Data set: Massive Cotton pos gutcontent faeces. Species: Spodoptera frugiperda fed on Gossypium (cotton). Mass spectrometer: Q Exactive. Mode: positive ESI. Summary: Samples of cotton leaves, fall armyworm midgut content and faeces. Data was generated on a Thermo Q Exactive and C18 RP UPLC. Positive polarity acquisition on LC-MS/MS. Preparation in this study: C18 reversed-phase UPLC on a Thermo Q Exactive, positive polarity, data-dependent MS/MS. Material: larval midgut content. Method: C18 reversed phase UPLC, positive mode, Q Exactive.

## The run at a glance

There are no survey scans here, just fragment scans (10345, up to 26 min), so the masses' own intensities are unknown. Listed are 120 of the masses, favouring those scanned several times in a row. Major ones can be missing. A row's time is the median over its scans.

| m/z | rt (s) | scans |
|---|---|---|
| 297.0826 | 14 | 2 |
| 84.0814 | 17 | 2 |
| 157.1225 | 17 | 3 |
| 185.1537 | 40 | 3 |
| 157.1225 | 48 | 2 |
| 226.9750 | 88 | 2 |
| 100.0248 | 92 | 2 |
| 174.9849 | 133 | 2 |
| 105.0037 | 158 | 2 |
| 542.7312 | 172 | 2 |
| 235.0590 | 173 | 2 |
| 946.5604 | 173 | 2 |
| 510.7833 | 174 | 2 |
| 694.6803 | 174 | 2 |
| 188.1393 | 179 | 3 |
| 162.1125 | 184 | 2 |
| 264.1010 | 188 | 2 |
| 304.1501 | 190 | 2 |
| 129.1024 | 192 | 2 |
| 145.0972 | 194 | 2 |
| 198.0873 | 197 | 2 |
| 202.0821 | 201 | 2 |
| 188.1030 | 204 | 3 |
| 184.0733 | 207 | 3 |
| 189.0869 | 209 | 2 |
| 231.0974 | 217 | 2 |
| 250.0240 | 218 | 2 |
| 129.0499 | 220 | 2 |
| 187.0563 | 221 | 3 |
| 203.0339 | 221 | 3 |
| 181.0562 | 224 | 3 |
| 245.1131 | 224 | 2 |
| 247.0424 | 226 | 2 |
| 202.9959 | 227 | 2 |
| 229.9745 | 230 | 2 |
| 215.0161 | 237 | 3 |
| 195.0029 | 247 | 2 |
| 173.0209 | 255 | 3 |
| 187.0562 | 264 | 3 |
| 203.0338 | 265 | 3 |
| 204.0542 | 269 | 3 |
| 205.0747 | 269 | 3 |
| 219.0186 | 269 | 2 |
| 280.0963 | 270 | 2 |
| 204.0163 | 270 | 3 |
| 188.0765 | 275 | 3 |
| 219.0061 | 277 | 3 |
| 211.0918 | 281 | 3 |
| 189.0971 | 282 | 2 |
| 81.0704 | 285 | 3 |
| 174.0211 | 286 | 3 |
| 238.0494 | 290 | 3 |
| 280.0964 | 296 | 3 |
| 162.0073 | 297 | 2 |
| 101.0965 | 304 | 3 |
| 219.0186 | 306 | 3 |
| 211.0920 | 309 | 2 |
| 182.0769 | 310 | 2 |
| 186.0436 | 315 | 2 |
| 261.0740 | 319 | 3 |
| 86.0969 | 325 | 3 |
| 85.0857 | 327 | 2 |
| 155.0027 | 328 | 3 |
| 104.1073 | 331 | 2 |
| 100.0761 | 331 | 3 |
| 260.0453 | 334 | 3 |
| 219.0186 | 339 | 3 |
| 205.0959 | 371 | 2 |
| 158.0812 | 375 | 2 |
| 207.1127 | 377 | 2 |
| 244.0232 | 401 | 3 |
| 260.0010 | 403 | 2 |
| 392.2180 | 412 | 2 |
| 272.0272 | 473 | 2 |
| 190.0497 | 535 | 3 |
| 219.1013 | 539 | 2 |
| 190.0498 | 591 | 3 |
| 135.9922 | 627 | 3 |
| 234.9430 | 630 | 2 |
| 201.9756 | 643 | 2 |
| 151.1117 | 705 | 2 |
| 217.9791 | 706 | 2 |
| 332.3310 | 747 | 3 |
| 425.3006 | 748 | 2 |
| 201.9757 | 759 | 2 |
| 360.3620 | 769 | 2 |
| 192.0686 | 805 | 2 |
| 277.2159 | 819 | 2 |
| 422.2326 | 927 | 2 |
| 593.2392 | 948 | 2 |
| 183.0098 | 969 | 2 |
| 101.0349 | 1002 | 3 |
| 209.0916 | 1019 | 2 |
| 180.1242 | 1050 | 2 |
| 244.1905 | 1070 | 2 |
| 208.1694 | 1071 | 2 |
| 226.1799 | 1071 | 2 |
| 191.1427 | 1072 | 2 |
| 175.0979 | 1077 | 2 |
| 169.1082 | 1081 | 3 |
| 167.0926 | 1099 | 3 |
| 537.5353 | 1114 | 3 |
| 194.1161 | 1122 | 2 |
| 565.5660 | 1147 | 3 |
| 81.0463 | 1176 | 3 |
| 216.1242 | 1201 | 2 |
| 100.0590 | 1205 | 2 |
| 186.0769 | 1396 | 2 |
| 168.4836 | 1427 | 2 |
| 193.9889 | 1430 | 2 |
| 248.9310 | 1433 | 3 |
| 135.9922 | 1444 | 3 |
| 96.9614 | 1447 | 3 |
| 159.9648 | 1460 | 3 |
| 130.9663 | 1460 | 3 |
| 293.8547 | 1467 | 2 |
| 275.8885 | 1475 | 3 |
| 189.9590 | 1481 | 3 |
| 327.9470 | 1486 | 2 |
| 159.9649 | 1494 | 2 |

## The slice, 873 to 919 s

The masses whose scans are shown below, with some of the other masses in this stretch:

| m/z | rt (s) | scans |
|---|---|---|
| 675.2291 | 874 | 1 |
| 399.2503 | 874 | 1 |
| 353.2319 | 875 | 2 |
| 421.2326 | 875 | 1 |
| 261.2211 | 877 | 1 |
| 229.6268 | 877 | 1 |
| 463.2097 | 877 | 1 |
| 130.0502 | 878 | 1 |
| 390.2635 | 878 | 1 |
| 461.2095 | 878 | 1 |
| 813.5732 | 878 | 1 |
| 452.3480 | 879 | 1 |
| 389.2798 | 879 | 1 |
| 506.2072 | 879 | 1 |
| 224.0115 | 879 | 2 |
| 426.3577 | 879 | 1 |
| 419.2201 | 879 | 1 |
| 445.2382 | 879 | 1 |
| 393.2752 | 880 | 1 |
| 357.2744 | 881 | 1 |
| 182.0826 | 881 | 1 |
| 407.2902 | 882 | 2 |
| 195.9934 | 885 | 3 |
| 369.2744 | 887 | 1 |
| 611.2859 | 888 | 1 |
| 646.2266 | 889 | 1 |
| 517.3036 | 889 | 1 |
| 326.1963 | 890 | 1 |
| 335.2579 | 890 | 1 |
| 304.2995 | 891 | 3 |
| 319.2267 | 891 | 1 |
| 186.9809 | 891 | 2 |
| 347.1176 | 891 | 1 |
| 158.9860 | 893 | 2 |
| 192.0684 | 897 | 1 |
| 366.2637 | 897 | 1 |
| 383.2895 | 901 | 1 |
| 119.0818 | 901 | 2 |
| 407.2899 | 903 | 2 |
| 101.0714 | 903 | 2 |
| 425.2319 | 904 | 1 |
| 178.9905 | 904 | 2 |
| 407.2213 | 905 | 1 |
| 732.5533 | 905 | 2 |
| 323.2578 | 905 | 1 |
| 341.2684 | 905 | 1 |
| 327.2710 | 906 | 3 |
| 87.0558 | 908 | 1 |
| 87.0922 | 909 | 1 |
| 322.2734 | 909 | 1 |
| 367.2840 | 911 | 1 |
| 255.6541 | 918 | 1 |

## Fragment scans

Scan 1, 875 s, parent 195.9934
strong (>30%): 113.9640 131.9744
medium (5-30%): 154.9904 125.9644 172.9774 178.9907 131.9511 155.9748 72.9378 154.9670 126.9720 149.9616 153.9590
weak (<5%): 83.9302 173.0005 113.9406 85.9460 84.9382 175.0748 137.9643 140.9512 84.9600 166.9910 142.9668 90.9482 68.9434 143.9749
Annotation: Likely inorganic or metal-containing ion.

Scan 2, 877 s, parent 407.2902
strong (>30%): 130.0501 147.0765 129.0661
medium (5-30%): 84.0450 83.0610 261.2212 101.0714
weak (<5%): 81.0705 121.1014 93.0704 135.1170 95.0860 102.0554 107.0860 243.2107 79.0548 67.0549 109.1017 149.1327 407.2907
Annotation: FA 18:3 amide of glutamine, C23H38N2O4, [M+H]+ (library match).
Peak assignments:
- 407.2907 C23H39N2O4+ (precursor)
- 261.2212 C18H29O+
- 243.2107 C18H27+
- 149.1327 C11H17+
- 147.0765 C5H11N2O3+
- 135.1170 C10H15+
- 130.0501 C5H8NO3+
- 129.0661 C5H9N2O2+
- 121.1014 C9H13+
- 109.1017 C8H13+
- 107.0860 C8H11+
- 102.0554 C4H8NO2+
- 101.0714 C4H9N2O+
- 95.0860 C7H11+
- 93.0704 C7H9+
- 84.0450 C4H6NO+
- 83.0610 C4H7N2+
- 81.0705 C6H9+
- 79.0548 C6H7+

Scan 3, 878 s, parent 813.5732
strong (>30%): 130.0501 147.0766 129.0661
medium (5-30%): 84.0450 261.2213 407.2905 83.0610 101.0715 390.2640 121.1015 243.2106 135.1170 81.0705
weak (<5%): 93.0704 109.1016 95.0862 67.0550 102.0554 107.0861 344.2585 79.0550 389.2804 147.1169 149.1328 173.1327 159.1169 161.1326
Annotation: Appears at about the same time as scan 2, and the two masses fit one molecule, C23H38N2O4, as [M+H]+ there and [2M+H]+ here. Probably FA 18:3 amide of glutamine, C23H38N2O4, as [2M+H]+. Another ion of the same compound would help confirm this.
Peak assignments:
- 407.2905 C23H39N2O4+
- 261.2213 C18H29O+
- 147.0766 C5H11N2O3+
- 135.1170 C10H15+
- 130.0501 C5H8NO3+
- 129.0661 C5H9N2O2+
- 121.1015 C9H13+
- 101.0715 C4H9N2O+
- 84.0450 C4H6NO+
- 83.0610 C4H7N2+
- 81.0705 C6H9+

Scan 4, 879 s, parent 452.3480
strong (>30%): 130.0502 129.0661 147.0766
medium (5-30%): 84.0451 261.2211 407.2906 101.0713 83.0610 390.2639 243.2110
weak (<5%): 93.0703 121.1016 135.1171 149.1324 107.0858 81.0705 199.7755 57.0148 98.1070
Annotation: Likely formula C25H42N2O4 ([M+NH4]+, ion C25H46N3O4+).
Peak assignments:
- 407.2906 C23H39N2O4+ loss of C2H7N
- 261.2211 C16H27N3+•
- 243.2110 C18H27+
- 147.0766 C5H11N2O3+
- 135.1171 C10H15+
- 130.0502 C5H8NO3+
- 129.0661 C5H9N2O2+
- 121.1016 C9H13+
- 101.0713 C4H9N2O+
- 93.0703 C7H9+
- 84.0451 C4H6NO+
- 83.0610 C4H7N2+

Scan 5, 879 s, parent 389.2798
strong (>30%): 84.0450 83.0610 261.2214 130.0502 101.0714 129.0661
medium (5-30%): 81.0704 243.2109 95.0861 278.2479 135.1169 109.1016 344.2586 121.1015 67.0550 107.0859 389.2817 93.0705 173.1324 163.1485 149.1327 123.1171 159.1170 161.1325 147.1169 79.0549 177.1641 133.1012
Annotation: Elutes with scan 2, and the two masses fit one molecule, C23H38N2O4, as [M+H]+ there and [M+H-H2O]+ here. Tentatively the lipid FA 18:3 amide of glutamine (C23H38N2O4, [M+H-H2O]+).
Peak assignments:
- 389.2817 C23H37N2O3+ (precursor)
- 344.2586 C22H34NO2+ loss of CH3NO
- 278.2479 C18H32NO+
- 261.2214 C18H29O+
- 243.2109 C18H27+
- 177.1641 C13H21+
- 173.1324 C13H17+
- 163.1485 C12H19+
- 161.1325 C12H17+
- 159.1170 C12H15+
- 149.1327 C11H17+
- 147.1169 C11H15+
- 135.1169 C10H15+
- 133.1012 C10H13+
- 130.0502 C5H8NO3+
- 129.0661 C5H9N2O2+
- 123.1171 C9H15+
- 121.1015 C9H13+
- 109.1016 C8H13+
- 107.0859 C8H11+
- 101.0714 C4H9N2O+
- 95.0861 C7H11+
- 93.0705 C7H9+
- 84.0450 C4H6NO+
- 83.0610 C4H7N2+
- 81.0704 C6H9+
- 79.0549 C6H7+
- 67.0550 C5H7+

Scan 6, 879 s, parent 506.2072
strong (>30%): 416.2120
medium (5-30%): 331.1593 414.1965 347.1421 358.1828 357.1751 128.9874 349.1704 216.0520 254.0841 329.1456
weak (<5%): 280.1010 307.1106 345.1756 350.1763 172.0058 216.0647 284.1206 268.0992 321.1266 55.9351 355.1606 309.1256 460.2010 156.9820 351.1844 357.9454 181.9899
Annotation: No confident formula. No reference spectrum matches.

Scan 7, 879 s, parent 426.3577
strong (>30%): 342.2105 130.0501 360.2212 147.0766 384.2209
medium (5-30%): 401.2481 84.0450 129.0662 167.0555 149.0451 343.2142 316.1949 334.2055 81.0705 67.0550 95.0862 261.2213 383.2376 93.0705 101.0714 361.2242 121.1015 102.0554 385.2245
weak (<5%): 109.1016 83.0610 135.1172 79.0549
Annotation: Likely siloxane background ion. This scan alone may not settle the call.

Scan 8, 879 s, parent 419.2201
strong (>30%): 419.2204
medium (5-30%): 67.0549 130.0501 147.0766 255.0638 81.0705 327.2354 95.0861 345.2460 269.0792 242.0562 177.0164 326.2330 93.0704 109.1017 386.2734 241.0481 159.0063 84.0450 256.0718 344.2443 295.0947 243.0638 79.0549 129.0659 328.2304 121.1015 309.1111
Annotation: Tentative composition C25H32NaO4+. Another ion of the same compound would help confirm this.
Peak assignments:
- 419.2204 C25H32NaO4+ (precursor)
- 309.1111 C17H18NaO4+
- 295.0947 C16H16NaO4+
- 269.0792 C14H14NaO4+
- 256.0718 C13H13NaO4+•
- 255.0638 C13H12NaO4+
- 243.0638 C12H12NaO4+
- 242.0562 C12H11NaO4+•
- 241.0481 C12H10NaO4+
- 177.0164 C7H6NaO4+
- 159.0063 C7H4NaO3+
- 121.1015 C9H13+
- 109.1017 C8H13+
- 95.0861 C7H11+
- 93.0704 C7H9+
- 81.0705 C6H9+
- 79.0549 C6H7+
- 67.0549 C5H7+

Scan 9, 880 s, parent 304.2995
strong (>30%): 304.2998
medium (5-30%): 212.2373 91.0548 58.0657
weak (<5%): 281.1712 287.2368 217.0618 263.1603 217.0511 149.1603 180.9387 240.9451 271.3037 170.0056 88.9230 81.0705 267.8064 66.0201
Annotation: The ion is C21H38N+. This scan alone may not settle the call.
Peak assignments:
- 304.2998 C21H38N+ (precursor)
- 212.2373 C14H30N+ loss of C7H8
- 91.0548 C7H7+
- 81.0705 C6H9+
- 58.0657 C3H8N+

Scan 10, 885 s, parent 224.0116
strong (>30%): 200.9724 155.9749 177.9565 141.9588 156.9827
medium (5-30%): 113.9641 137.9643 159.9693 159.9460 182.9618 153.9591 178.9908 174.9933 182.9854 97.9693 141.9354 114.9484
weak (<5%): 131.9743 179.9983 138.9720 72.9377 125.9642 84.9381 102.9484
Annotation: Likely inorganic or metal-containing ion.

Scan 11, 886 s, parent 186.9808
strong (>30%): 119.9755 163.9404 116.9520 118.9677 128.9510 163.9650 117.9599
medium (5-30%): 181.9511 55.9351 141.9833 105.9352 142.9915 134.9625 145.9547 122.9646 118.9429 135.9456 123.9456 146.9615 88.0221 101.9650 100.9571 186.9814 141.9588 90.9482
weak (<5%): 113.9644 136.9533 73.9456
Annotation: Likely inorganic or metal-containing ion.

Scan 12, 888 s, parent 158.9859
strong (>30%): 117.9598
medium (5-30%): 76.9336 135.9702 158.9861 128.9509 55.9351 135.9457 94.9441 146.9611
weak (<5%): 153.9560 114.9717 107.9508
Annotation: Likely inorganic or metal-containing ion.

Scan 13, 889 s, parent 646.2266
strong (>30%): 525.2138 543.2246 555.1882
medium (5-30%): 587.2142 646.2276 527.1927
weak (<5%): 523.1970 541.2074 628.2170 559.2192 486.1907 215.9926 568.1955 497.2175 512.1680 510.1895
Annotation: Tentative formulas, best first: C33H37NNaO11+, score 0.54. Top candidate: [M+Na]+ of C33H37NO11. Assuming C33H37NNaO11+: assigned ions: 555.1882 C29H31O11+, 543.2246 C29H35O10+, 525.2138 C29H33O9+. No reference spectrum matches.

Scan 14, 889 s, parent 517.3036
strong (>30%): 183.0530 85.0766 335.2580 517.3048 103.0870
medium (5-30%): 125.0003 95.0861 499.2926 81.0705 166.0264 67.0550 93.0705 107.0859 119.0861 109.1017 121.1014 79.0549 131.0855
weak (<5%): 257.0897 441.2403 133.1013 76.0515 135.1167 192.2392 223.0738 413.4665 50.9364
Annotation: Tentative composition C25H46N2O7P+.
Peak assignments:
- 517.3048 C25H46N2O7P+ (precursor)
- 441.2403 C23H38O6P+ loss of C2H8N2O
- 335.2580 C21H35O3+
- 257.0897 C7H18N2O6P+
- 183.0530 C4H12N2O4P+
- 166.0264 C4H9NO4P+
- 133.1013 C10H13+
- 131.0855 C10H11+
- 125.0003 C2H6O4P+
- 121.1014 C9H13+
- 119.0861 C9H11+
- 109.1017 C8H13+
- 107.0859 C8H11+
- 103.0870 C4H11N2O+
- 95.0861 C7H11+
- 93.0705 C7H9+
- 85.0766 C4H9N2+
- 81.0705 C6H9+
- 79.0549 C6H7+
- 67.0550 C5H7+

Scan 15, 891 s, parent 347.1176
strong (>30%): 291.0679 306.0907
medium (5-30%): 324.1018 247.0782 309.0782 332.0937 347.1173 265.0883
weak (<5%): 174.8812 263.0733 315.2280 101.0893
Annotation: Tentative formulas, best first: C16H19N4O3S+, score 0.19. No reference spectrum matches.

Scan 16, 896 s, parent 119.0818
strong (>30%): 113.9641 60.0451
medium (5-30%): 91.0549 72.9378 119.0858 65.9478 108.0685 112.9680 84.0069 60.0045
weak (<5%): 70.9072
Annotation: Tentative composition C4H11N2O2+. Some main peaks are unassigned, so the spectrum may be mixed.

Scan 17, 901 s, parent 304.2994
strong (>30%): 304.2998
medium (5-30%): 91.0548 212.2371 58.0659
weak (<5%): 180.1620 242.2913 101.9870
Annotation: Benzododecinium, CCCCCCCCCCCC[N+](C)(C)Cc1ccccc1 or a close isomer (C21H38N, [M]+).
Peak assignments:
- 304.2998 C21H38N+ (precursor)
- 212.2371 C14H30N+ loss of C7H8
- 91.0548 C7H7+
- 58.0659 C3H8N+

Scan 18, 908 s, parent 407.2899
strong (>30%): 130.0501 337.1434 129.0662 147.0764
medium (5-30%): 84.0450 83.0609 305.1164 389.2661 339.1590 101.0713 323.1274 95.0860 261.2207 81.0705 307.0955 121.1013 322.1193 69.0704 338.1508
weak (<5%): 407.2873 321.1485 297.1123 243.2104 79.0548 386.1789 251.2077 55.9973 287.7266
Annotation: Likely formula C23H38N2O4 ([M+H]+, ion C23H39N2O4+).
Peak assignments:
- 407.2873 C23H39N2O4+ (precursor)
- 147.0764 C5H11N2O3+
- 130.0501 C5H8NO3+
- 129.0662 C5H9N2O2+
- 121.1013 C9H13+
- 101.0713 C4H9N2O+
- 95.0860 C7H11+
- 84.0450 C4H6NO+
- 83.0609 C4H7N2+
- 81.0705 C6H9+
- 69.0704 C5H9+

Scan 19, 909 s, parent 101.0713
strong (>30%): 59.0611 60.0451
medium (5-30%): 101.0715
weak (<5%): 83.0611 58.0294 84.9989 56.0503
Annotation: The ion is C4H9N2O+.
Peak assignments:
- 101.0715 C4H9N2O+ (precursor)
- 83.0611 C4H7N2+ loss of H2O
- 60.0451 C2H6NO+ loss of C2H3N
- 59.0611 C2H7N2+ loss of C2H2O
- 58.0294 C2H4NO+ loss of C2H5N

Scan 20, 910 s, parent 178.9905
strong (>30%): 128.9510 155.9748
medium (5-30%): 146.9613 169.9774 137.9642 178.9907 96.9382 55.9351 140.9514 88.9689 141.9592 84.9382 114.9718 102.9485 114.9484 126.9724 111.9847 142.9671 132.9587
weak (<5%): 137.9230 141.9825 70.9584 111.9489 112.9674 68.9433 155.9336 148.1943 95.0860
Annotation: Likely inorganic or metal-containing ion.

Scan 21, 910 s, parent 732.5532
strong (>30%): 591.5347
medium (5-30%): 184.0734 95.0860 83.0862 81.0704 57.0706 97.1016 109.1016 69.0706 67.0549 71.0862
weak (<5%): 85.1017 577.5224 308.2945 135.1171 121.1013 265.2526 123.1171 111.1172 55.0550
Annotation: The ion is C40H79NO8P+. Class: Glycerophospholipids.
Peak assignments:
- 591.5347 C38H71O4+
- 577.5224 C37H69O4+
- 184.0734 C5H15NO4P+
- 109.1016 C8H13+
- 97.1016 C7H13+
- 95.0860 C7H11+
- 85.1017 C6H13+
- 83.0862 C6H11+
- 81.0704 C6H9+
- 71.0862 C5H11+
- 69.0706 C5H9+
- 67.0549 C5H7+
- 57.0706 C4H9+

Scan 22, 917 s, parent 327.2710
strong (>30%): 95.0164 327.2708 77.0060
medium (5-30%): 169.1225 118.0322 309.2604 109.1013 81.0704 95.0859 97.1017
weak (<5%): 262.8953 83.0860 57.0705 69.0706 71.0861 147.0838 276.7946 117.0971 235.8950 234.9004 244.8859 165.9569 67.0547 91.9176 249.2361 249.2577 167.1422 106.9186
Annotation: By mass alone: 109.1013 C8H13+, 97.1017 C7H13+, 95.0859 C7H11+, 81.0704 C6H9+. No confident formula. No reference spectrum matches.

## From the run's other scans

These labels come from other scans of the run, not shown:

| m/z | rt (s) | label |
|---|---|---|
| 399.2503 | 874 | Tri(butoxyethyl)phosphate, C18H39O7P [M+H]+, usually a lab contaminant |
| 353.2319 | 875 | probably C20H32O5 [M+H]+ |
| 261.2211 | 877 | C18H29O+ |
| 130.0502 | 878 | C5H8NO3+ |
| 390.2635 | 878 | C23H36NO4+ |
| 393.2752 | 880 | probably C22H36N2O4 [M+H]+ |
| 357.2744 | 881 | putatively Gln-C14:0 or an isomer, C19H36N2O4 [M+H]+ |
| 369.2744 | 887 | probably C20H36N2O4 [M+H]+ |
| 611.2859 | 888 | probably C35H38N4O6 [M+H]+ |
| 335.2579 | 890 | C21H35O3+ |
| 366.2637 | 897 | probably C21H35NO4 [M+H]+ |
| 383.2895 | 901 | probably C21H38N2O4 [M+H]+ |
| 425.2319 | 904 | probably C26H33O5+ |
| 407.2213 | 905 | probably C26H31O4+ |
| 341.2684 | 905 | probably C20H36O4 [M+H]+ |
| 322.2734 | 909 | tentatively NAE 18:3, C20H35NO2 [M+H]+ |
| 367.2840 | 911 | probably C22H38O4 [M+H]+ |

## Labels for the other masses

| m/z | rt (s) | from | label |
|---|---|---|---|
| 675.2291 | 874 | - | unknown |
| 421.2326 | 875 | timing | probably [M+Na]+ of the molecule that gives 399.2503 (Tri(butoxyethyl)phosphate), usually a lab contaminant |
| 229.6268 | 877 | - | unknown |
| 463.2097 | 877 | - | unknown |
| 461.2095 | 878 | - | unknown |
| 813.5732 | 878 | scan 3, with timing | probably [2M+H]+ of the molecule that gives 407.2902 (putatively FA 18:3 amide of glutamine) |
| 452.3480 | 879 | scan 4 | probably C25H42N2O4 [M+NH4]+ |
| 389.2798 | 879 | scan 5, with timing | probably [M+H-H2O]+ of the molecule that gives 407.2902 (putatively FA 18:3 amide of glutamine) |
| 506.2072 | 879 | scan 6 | unknown |
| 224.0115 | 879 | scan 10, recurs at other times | probably an inorganic or metal-containing ion (perhaps background, or a peak's tail) |
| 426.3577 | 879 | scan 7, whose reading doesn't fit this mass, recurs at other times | unknown (perhaps background, or a peak's tail) |
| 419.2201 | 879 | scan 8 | tentatively C25H32NaO4+ |
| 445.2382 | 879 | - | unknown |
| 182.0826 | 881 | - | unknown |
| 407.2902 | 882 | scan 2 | putatively FA 18:3 amide of glutamine, C23H38N2O4 [M+H]+ |
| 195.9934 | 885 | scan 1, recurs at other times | probably an inorganic or metal-containing ion (perhaps background, or a peak's tail) |
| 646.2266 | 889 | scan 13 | unknown |
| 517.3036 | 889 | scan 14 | tentatively C25H46N2O7P+ |
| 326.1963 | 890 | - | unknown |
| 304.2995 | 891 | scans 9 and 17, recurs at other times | Benzododecinium or an isomer, C21H38N [M]+, usually a lab contaminant (perhaps background, or a peak's tail) |
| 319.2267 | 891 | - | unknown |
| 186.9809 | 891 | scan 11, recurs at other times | probably an inorganic or metal-containing ion (perhaps background, or a peak's tail) |
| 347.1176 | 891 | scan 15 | unknown |
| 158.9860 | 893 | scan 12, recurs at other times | probably an inorganic or metal-containing ion (perhaps background, or a peak's tail) |
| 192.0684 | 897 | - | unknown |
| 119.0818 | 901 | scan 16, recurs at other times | tentatively C4H11N2O2+ (the spectrum may be mixed) (perhaps background, or a peak's tail) |
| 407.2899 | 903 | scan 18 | probably C23H38N2O4 [M+H]+ |
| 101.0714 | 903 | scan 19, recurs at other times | C4H9N2O+ (perhaps background, or a peak's tail) |
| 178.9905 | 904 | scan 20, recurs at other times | probably an inorganic or metal-containing ion (perhaps background, or a peak's tail) |
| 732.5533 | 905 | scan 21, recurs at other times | C40H79NO8P+ (perhaps background, or a peak's tail) |
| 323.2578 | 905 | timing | probably [M+H-H2O]+ of the molecule that gives 341.2684 (C20H36O4) |
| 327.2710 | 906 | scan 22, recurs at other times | unknown (perhaps background, or a peak's tail) |
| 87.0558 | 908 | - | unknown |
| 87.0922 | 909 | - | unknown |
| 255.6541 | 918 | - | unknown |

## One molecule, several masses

- At 874 s, 2 masses probably come from one molecule, Tri(butoxyethyl)phosphate (C18H39O7P), usually a lab contaminant: 399.2503 [M+H]+ and 421.2326 [M+Na]+.
- At 882 s, 3 masses probably come from one molecule, putatively FA 18:3 amide of glutamine (C23H38N2O4): 407.2902 [M+H]+, 389.2798 [M+H-H2O]+ and 813.5732 [2M+H]+.
- At 905 s, 2 masses probably come from one molecule, C20H36O4: 341.2684 [M+H]+ and 323.2578 [M+H-H2O]+.